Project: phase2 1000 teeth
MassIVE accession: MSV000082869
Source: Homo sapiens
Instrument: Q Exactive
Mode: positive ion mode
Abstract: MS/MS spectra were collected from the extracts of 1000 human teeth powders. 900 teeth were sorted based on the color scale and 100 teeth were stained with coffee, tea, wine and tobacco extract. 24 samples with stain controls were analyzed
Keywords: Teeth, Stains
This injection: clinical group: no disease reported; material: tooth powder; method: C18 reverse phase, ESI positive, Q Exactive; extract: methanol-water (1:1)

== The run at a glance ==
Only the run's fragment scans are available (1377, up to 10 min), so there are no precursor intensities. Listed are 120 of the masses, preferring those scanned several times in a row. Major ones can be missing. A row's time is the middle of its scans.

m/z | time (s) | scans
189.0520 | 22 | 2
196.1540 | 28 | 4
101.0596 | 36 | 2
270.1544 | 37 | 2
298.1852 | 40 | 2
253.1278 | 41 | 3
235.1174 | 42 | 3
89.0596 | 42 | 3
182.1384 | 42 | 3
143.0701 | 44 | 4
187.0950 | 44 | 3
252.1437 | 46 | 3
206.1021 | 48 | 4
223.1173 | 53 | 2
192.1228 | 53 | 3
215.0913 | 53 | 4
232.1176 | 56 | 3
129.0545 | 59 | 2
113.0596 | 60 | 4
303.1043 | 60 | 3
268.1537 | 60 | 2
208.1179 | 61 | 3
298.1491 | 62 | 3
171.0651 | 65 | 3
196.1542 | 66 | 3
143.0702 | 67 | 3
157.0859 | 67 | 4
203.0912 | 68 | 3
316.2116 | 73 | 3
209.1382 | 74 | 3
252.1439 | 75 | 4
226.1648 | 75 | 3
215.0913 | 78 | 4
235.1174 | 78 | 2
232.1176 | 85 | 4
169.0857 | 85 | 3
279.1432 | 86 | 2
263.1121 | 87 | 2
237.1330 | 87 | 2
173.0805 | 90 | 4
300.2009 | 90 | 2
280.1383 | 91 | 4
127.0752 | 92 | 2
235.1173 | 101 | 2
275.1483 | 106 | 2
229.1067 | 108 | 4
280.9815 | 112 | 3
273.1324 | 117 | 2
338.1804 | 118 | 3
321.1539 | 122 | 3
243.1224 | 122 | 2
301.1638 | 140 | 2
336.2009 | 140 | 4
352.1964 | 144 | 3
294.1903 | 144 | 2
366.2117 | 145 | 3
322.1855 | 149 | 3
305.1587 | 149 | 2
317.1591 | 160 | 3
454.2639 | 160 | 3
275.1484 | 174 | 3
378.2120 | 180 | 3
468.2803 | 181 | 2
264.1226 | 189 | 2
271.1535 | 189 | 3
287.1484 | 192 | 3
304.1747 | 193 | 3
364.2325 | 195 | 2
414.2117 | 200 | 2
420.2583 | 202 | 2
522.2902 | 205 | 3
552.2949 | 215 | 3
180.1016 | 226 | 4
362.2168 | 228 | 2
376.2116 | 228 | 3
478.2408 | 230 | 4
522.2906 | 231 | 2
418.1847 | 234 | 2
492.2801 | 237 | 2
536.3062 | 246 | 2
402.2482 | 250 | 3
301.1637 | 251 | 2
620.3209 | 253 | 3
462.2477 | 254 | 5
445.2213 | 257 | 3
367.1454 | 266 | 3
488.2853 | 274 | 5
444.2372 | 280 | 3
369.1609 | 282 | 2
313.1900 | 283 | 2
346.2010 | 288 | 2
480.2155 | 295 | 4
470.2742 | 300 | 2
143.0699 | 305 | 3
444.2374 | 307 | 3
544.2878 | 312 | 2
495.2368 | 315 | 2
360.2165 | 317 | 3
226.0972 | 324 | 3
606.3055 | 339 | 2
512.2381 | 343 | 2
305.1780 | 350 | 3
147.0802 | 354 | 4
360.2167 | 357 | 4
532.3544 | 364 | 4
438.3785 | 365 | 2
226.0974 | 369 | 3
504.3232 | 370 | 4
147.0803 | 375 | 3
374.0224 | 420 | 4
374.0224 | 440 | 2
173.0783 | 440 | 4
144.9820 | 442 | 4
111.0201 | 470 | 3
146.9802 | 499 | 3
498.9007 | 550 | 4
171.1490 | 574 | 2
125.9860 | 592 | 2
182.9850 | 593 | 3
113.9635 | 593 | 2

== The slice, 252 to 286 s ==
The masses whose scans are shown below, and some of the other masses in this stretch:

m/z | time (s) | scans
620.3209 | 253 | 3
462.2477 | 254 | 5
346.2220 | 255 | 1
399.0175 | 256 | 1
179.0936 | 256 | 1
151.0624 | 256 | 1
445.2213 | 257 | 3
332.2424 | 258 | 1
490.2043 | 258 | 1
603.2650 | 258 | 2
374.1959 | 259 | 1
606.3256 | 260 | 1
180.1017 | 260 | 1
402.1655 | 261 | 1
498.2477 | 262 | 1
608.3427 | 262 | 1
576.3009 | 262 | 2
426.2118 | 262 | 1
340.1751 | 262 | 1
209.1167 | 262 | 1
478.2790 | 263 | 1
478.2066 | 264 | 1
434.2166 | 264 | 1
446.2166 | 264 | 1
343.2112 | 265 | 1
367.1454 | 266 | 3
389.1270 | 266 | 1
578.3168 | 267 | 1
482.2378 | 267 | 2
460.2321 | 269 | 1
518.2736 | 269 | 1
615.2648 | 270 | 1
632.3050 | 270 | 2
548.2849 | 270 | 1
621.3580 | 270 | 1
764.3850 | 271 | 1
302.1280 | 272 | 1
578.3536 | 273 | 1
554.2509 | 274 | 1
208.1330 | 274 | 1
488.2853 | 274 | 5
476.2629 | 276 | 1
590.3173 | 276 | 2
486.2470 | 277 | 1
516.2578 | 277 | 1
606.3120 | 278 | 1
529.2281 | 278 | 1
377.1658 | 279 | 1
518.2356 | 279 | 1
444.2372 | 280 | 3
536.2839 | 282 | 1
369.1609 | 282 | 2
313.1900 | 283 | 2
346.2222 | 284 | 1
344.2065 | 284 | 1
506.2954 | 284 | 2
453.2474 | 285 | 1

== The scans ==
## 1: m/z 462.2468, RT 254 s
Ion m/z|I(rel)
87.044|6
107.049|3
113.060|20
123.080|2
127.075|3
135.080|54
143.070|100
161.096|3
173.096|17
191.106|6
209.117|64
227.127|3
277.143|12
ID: Ion C25H36NO7+, likely [M+NH4]+ of C25H32O7; structure open. (p = 0.99). Class: Benzene and substituted derivatives.
Possible structures for C25H32O7 [M+NH4]+ (probability): C=C(C)C(=O)OCC(O)COc1ccc(C(C)(C)c2ccc(OCC(O)CO)cc2)cc1 (in silico): 23%; not listed: 77%
Peak assignments: m/z 87.044 C4H7O2+; m/z 113.060 C6H9O2+; m/z 135.080 C9H11O+; m/z 143.070 C7H11O3+; m/z 173.096 C12H13O+; m/z 191.106 C12H15O2+; m/z 209.117 C12H17O3+; m/z 277.143 C16H21O4+

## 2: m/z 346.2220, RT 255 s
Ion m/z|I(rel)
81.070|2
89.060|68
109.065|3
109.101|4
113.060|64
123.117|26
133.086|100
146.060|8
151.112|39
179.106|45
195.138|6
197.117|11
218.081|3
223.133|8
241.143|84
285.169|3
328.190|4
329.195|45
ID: Ion C17H32NO6+, likely [M+NH4]+ of C17H28O6; structure open. (p = 0.81).
Peak assignments: m/z 89.060 C4H9O2+; m/z 113.060 C6H9O2+; m/z 123.117 C9H15+; m/z 133.086 C6H13O3+; m/z 151.112 C10H15O+; m/z 179.106 C11H15O2+; m/z 195.138 C12H19O2+; m/z 197.117 C11H17O3+; m/z 241.143 C13H21O4+; m/z 329.195 C17H29O6+ (NH3 lost)

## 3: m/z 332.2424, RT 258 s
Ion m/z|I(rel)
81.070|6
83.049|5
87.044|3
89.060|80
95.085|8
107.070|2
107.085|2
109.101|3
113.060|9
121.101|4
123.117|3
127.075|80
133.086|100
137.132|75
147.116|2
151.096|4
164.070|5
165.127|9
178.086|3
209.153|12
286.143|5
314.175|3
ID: Ion formula probably C17H34NO5+. (p = 0.54).
Peak assignments: m/z 81.070 C6H9+; m/z 83.049 C5H7O+; m/z 95.085 C7H11+; m/z 113.060 C6H9O2+; m/z 127.075 C7H11O2+; m/z 137.132 C10H17+; m/z 164.070 C9H10NO2+; m/z 165.127 C11H17O+

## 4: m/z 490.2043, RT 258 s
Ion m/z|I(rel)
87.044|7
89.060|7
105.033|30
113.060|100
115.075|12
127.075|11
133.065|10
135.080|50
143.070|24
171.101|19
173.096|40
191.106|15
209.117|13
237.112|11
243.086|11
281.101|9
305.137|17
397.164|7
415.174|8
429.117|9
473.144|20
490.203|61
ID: Low-mass fragments fit 171.101 C9H15O3+, 143.070 C7H11O3+, 135.080 C9H11O+, 127.075 C7H11O2+, 115.075 C6H11O2+, 113.060 C6H9O2+, 89.060 C4H9O2+, 87.044 C4H7O2+. Ranked ion formulas (unconfirmed): C23H33NNaO9+, score 0.22. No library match.

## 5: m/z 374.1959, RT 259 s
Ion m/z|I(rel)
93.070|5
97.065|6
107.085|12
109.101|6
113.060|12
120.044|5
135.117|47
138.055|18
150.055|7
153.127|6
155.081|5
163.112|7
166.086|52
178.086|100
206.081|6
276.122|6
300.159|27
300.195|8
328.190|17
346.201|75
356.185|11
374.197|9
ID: Ion C21H28NO5+, likely [M+H]+ of C21H27NO5; structure open. (p = 0.83).
Peak assignments: m/z 93.070 C7H9+; m/z 97.065 C6H9O+; m/z 107.085 C8H11+; m/z 109.101 C8H13+; m/z 113.060 C6H9O2+; m/z 120.044 C7H6NO+; m/z 135.117 C10H15+; m/z 138.055 C7H8NO2+; m/z 150.055 C8H8NO2+; m/z 153.127 C10H17O+; m/z 163.112 C11H15O+; m/z 166.086 C9H12NO2+; m/z 178.086 C10H12NO2+; m/z 206.081 C11H12NO3+; m/z 276.122 C15H18NO4+ (C6H10O lost); m/z 300.159 C18H22NO3+ (C3H6O2 lost); m/z 300.195 C19H26NO2+ (C2H2O3 lost); m/z 328.190 C20H26NO3+ (CH2O2 lost); m/z 346.201 C20H28NO4+ (CO lost); m/z 356.185 C21H26NO4+ (H2O lost); m/z 374.197 C21H28NO5+ precursor

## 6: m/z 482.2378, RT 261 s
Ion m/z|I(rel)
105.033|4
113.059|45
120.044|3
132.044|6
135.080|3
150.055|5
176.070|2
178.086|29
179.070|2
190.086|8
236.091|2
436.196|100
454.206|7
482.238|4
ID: Composition C24H36NO9+; not identified further. (p = 0.96). Class: Benzene and substituted derivatives.
Peak assignments: m/z 113.059 C6H9O2+; m/z 132.044 C8H6NO+; m/z 150.055 C8H8NO2+; m/z 178.086 C10H12NO2+; m/z 190.086 C11H12NO2+; m/z 436.196 C22H30NO8+ (C2H6O lost); m/z 454.206 C22H32NO9+ (C2H4 lost); m/z 482.238 C24H36NO9+ precursor

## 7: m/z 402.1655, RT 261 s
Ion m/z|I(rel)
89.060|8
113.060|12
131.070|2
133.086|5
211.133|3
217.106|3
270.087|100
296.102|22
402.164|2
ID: Ion C20H24N3O6+; neutral C20H23N3O6, RDBE 11; structure open.
Peak assignments: m/z 89.060 C4H9O2+; m/z 113.060 C6H9O2+; m/z 133.086 C6H13O3+; m/z 270.087 C14H12N3O3+; m/z 296.102 C16H14N3O3+; m/z 402.164 C20H24N3O6+ precursor

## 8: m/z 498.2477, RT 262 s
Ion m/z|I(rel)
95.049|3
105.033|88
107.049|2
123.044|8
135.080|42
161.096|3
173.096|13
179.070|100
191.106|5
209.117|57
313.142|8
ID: Composition C28H36NO7+; not identified further. (p = 0.99). Class: Benzene and substituted derivatives.
Peak assignments: m/z 105.033 C7H5O+; m/z 123.044 C7H7O2+; m/z 135.080 C9H11O+; m/z 173.096 C12H13O+; m/z 179.070 C10H11O3+; m/z 191.106 C12H15O2+; m/z 209.117 C12H17O3+; m/z 313.142 C19H21O4+

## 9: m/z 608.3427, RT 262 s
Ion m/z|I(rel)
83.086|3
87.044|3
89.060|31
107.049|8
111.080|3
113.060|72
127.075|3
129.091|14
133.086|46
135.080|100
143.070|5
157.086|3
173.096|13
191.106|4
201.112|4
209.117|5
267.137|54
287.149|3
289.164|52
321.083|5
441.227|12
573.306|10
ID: Losses from the precursor: H2O + NH3 to 573.306. Ranked ion formulas (unconfirmed): C32H50NO10+, score 0.71. The first would be C32H46O10 as [M+NH4]+. If C32H50NO10+: assigned product ions: 573.306 C32H45O9+, 289.164 C14H25O6+, 267.137 C18H19O2+, 209.117 C12H17O3+, 201.112 C10H17O4+, 191.106 C12H15O2+, 173.096 C12H13O+, 143.070 C7H11O3+, 135.080 C9H11O+, 133.086 C6H13O3+, 129.091 C7H13O2+, 113.060 C6H9O2+, 107.049 C7H7O+, 89.060 C4H9O2+. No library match.

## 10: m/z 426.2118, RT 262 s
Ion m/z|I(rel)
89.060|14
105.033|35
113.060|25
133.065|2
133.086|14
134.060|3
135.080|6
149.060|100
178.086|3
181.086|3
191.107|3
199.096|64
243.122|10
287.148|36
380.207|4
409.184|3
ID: Composition C21H32NO8+; not identified further. (p = 0.97). Class: Benzene and substituted derivatives.
Peak assignments: m/z 89.060 C4H9O2+; m/z 105.033 C7H5O+; m/z 113.060 C6H9O2+; m/z 133.086 C6H13O3+; m/z 135.080 C9H11O+; m/z 149.060 C9H9O2+; m/z 199.096 C10H15O4+; m/z 243.122 C12H19O5+; m/z 287.148 C14H23O6+; m/z 380.207 C20H30NO6+ (CH2O2 lost)

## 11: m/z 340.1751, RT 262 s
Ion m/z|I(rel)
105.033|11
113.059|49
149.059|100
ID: Composition C17H26NO6+; not identified further. (p = 0.94).
Peak assignments: m/z 105.033 C7H5O+; m/z 113.059 C6H9O2+; m/z 149.059 C9H9O2+

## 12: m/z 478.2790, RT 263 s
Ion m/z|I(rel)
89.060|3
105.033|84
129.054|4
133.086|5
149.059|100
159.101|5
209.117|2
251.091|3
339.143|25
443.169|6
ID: Ion C26H40NO7+, likely [M+NH4]+ of C26H36O7; structure open. (p = 0.87). Class: Benzene and substituted derivatives. A better scan would help confirm this.
Peak assignments: m/z 105.033 C7H5O+; m/z 129.054 C6H9O3+; m/z 149.059 C9H9O2+; m/z 159.101 C8H15O3+; m/z 339.143 C17H23O7+

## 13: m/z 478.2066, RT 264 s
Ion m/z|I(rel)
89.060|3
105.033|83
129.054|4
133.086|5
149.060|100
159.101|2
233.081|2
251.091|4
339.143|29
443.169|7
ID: Ranked ion formulas (unconfirmed): C24H32NO9+, score 0.85. The first would be C24H28O9 as [M+NH4]+. If C24H32NO9+: fragments: 443.169 C24H27O8+, 339.143 C17H23O7+, 149.060 C9H9O2+, 133.086 C6H13O3+, 129.054 C6H9O3+, 105.033 C7H5O+. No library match.

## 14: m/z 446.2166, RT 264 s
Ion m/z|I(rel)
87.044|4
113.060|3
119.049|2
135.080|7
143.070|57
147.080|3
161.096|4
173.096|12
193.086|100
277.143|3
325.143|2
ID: Ion C24H32NO7+, likely [M+NH4]+ of C24H28O7; structure open. (p = 0.95). Class: Benzene and substituted derivatives.
Possible structures for C24H28O7 [M+NH4]+ (probability): C=C(C)C(=O)OCC(O)COc1ccc(C(C)(C)c2ccc(OCC(=O)O)cc2)cc1 (in silico): 14%; not listed: 86%
Peak assignments: m/z 135.080 C9H11O+; m/z 143.070 C7H11O3+; m/z 173.096 C12H13O+; m/z 193.086 C11H13O3+

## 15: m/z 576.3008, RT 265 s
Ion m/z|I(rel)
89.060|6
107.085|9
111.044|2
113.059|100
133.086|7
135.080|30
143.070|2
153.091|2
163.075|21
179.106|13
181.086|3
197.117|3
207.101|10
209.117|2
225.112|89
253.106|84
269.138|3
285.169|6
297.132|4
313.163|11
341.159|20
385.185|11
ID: Ion C27H46NO12+, likely [M+NH4]+ of C27H42O12; structure open. (p = 0.89). Class: Carboxylic acids and derivatives.
Peak assignments: m/z 89.060 C4H9O2+; m/z 107.085 C8H11+; m/z 113.059 C6H9O2+; m/z 133.086 C6H13O3+; m/z 135.080 C9H11O+; m/z 163.075 C10H11O2+; m/z 179.106 C11H15O2+; m/z 207.101 C12H15O3+; m/z 225.112 C12H17O4+; m/z 253.106 C13H17O5+; m/z 285.169 C15H25O5+; m/z 313.163 C16H25O6+; m/z 341.159 C17H25O7+; m/z 385.185 C19H29O8+

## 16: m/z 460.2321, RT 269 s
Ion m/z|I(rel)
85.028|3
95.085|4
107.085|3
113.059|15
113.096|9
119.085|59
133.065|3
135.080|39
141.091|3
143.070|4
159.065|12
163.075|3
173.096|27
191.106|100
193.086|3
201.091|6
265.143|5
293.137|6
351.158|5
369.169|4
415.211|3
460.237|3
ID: Ion formula probably C25H34NO7+. (p = 0.79).
Possible structures for C25H30O7 [M+NH4]+ (probability): CC(=O)OCC(COc1ccc(C(C)(C)c2ccc(OCC3CO3)cc2)cc1)OC(C)=O: 13%; CC(=O)OC(C)C(OC(C)=O)Oc1ccc(C(C)(C)c2ccc(OCC3CO3)cc2)cc1: 7%; not listed: 80%
Peak assignments: m/z 113.059 C6H9O2+; m/z 113.096 C7H13O+; m/z 119.085 C9H11+; m/z 135.080 C9H11O+; m/z 159.065 C7H11O4+; m/z 173.096 C12H13O+; m/z 191.106 C12H15O2+; m/z 201.091 C13H13O2+; m/z 265.143 C15H21O4+; m/z 293.137 C16H21O5+; m/z 351.158 C22H23O4+; m/z 369.169 C22H25O5+ (C3H9NO2 lost); m/z 460.237 C25H34NO7+ precursor

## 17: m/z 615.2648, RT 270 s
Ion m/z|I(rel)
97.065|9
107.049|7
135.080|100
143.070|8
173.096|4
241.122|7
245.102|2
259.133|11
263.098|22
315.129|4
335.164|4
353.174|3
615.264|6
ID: Low-mass fragments fit 143.070 C7H11O3+, 135.080 C9H11O+, 107.049 C7H7O+, 97.065 C6H9O+. Ranked ion formulas (unconfirmed): C30H39N4O10+, score 0.13. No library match.

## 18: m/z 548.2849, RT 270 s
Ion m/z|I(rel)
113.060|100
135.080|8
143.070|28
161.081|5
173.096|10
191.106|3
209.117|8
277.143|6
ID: Ion C29H42NO9+, likely [M+NH4]+ of C29H38O9; structure open. (p = 0.96). Class: Benzene and substituted derivatives.
Possible structures for C29H38O9 [M+NH4]+ (probability): C=C(C)C(=O)OCC(O)COc1ccc(C(C)(C)c2ccc(OCC(O)COC(=O)C(C)CO)cc2)cc1 (in silico): 19%; not listed: 81%
Peak assignments: m/z 113.060 C6H9O2+; m/z 135.080 C9H11O+; m/z 143.070 C7H11O3+; m/z 161.081 C7H13O4+; m/z 173.096 C12H13O+; m/z 209.117 C12H17O3+; m/z 277.143 C16H21O4+

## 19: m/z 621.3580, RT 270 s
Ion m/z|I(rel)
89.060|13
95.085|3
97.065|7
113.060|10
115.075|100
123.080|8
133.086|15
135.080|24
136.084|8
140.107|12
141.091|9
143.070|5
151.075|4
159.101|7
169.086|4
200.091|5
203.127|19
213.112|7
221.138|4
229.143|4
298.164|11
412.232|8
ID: Low-mass fragments fit 159.101 C8H15O3+, 141.091 C8H13O2+, 140.107 C8H14NO+, 135.080 C9H11O+, 133.086 C6H13O3+, 123.080 C8H11O+, 115.075 C6H11O2+, 113.060 C6H9O2+, 97.065 C6H9O+, 89.060 C4H9O2+. Ranked ion formulas (unconfirmed): C29H53N2O12+, score 0.40. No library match.

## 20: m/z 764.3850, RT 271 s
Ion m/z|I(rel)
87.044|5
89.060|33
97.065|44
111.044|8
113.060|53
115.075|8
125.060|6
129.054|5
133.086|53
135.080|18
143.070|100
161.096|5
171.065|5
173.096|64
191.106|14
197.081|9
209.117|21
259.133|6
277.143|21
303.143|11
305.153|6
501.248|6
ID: Low-mass fragments fit 143.070 C7H11O3+, 135.080 C9H11O+, 133.086 C6H13O3+, 125.060 C7H9O2+, 115.075 C6H11O2+, 113.060 C6H9O2+, 111.044 C6H7O2+, 97.065 C6H9O+, 89.060 C4H9O2+, 87.044 C4H7O2+. No confident formula. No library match.

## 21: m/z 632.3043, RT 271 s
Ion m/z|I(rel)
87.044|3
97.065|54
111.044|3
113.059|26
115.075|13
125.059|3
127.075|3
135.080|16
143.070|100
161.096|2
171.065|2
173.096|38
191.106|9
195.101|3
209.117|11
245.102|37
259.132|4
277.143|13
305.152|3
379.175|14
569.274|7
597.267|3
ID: Ion C33H46NO11+, likely [M+NH4]+ of C33H42O11; structure open. (p = 0.96). Class: Benzene and substituted derivatives.
Peak assignments: m/z 97.065 C6H9O+; m/z 113.059 C6H9O2+; m/z 115.075 C6H11O2+; m/z 135.080 C9H11O+; m/z 143.070 C7H11O3+; m/z 173.096 C12H13O+; m/z 191.106 C12H15O2+; m/z 209.117 C12H17O3+; m/z 245.102 C11H17O6+; m/z 259.132 C16H19O3+; m/z 277.143 C16H21O4+; m/z 379.175 C20H27O7+; m/z 569.274 C32H41O9+ (CH5NO2 lost)

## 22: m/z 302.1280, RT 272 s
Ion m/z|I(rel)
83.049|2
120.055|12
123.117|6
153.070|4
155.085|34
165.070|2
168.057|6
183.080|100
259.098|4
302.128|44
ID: Composition C19H16N3O+; not identified further. (p = 0.95).
Peak assignments: m/z 120.055 C6H6N3+; m/z 153.070 C12H9+; m/z 155.085 C12H11+; m/z 183.080 C13H11O+; m/z 302.128 C19H16N3O+ precursor

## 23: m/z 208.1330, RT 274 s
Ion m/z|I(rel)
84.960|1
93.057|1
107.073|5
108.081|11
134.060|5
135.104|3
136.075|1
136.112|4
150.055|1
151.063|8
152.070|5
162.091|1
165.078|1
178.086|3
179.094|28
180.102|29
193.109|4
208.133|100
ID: Level 3: related to the [M+H]+ ion of m-Cumenyl methylcarbamate, CNC(=O)Oc1cccc(C(C)C)c1, with +CH2 (+14.0157 Da). That gives C12H17NO2 ([M+H]+). Probably one more CH2 (methylated form or homolog); the site is not known. Treat the relationship as a lead only.
Peak assignments: m/z 107.073 C7H9N+•; m/z 134.060 C8H8NO+ (C4H10O lost); m/z 135.104 C9H13N+•; m/z 136.112 C9H14N+ (C3H4O2 lost); m/z 150.055 C8H8NO2+ (C4H10 lost); m/z 151.063 C8H9NO2+•; m/z 162.091 C10H12NO+ (C2H6O lost); m/z 178.086 C10H12NO2+ (C2H6 lost); m/z 179.094 C10H13NO2+•; m/z 180.102 C10H14NO2+ (C2H4 lost); m/z 193.109 C11H15NO2+•; m/z 208.133 C12H18NO2+ precursor

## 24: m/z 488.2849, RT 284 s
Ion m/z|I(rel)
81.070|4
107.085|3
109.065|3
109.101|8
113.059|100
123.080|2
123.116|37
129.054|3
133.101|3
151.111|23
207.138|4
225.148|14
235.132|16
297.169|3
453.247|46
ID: Ion C24H42NO9+, likely [M+NH4]+ of C24H38O9; structure open. (p = 0.84).
Peak assignments: m/z 81.070 C6H9+; m/z 109.101 C8H13+; m/z 113.059 C6H9O2+; m/z 123.116 C9H15+; m/z 151.111 C10H15O+; m/z 207.138 C13H19O2+; m/z 225.148 C13H21O3+; m/z 235.132 C14H19O3+; m/z 453.247 C24H37O8+ (H2O + NH3 lost)

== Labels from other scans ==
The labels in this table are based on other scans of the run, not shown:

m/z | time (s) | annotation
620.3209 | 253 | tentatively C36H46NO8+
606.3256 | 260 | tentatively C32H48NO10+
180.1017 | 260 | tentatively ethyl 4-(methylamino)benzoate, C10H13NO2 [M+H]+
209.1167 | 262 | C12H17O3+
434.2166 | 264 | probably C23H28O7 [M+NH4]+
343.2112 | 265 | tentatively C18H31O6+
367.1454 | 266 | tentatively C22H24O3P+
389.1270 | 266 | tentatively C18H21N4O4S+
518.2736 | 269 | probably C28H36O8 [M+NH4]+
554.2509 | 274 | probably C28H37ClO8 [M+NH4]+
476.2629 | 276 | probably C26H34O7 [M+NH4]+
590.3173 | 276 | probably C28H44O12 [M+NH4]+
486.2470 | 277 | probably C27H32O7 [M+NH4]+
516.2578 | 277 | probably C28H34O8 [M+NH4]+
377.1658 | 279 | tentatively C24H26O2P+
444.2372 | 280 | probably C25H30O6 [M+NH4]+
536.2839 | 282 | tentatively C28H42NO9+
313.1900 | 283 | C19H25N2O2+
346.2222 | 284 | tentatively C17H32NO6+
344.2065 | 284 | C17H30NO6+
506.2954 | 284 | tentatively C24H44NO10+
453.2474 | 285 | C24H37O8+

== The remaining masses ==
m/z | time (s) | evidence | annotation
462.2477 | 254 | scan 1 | probably C25H32O7 [M+NH4]+
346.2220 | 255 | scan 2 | probably C17H28O6 [M+NH4]+
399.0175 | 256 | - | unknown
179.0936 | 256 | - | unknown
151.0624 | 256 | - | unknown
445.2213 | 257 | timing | probably [M+H]+ of the molecule that gives 462.2477 (C25H32O7)
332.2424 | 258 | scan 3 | tentatively C17H34NO5+
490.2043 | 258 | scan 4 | unknown
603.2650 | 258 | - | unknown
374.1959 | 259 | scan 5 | probably C21H27NO5 [M+H]+
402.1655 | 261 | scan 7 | C20H24N3O6+
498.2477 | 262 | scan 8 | C28H36NO7+
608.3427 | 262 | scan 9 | unknown
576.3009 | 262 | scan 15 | probably C27H42O12 [M+NH4]+
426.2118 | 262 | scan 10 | C21H32NO8+
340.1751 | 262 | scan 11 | C17H26NO6+
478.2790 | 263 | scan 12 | probably C26H36O7 [M+NH4]+
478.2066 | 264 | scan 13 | unknown
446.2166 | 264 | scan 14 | probably C24H28O7 [M+NH4]+
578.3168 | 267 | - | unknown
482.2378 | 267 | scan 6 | C24H36NO9+
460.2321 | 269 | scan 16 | tentatively C25H34NO7+
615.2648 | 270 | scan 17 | unknown
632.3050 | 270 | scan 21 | probably C33H42O11 [M+NH4]+
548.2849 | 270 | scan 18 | probably C29H38O9 [M+NH4]+
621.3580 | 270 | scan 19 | unknown
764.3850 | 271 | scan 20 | unknown
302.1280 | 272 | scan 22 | C19H16N3O+
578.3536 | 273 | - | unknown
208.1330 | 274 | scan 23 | probably C12H17NO2 [M+H]+
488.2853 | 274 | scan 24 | probably C24H38O9 [M+NH4]+
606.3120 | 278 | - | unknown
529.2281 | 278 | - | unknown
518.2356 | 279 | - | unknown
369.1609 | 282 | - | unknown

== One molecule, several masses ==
- At 254 s, 2 masses probably come from one molecule, C25H32O7: 462.2477 [M+NH4]+ and 445.2213 [M+H]+.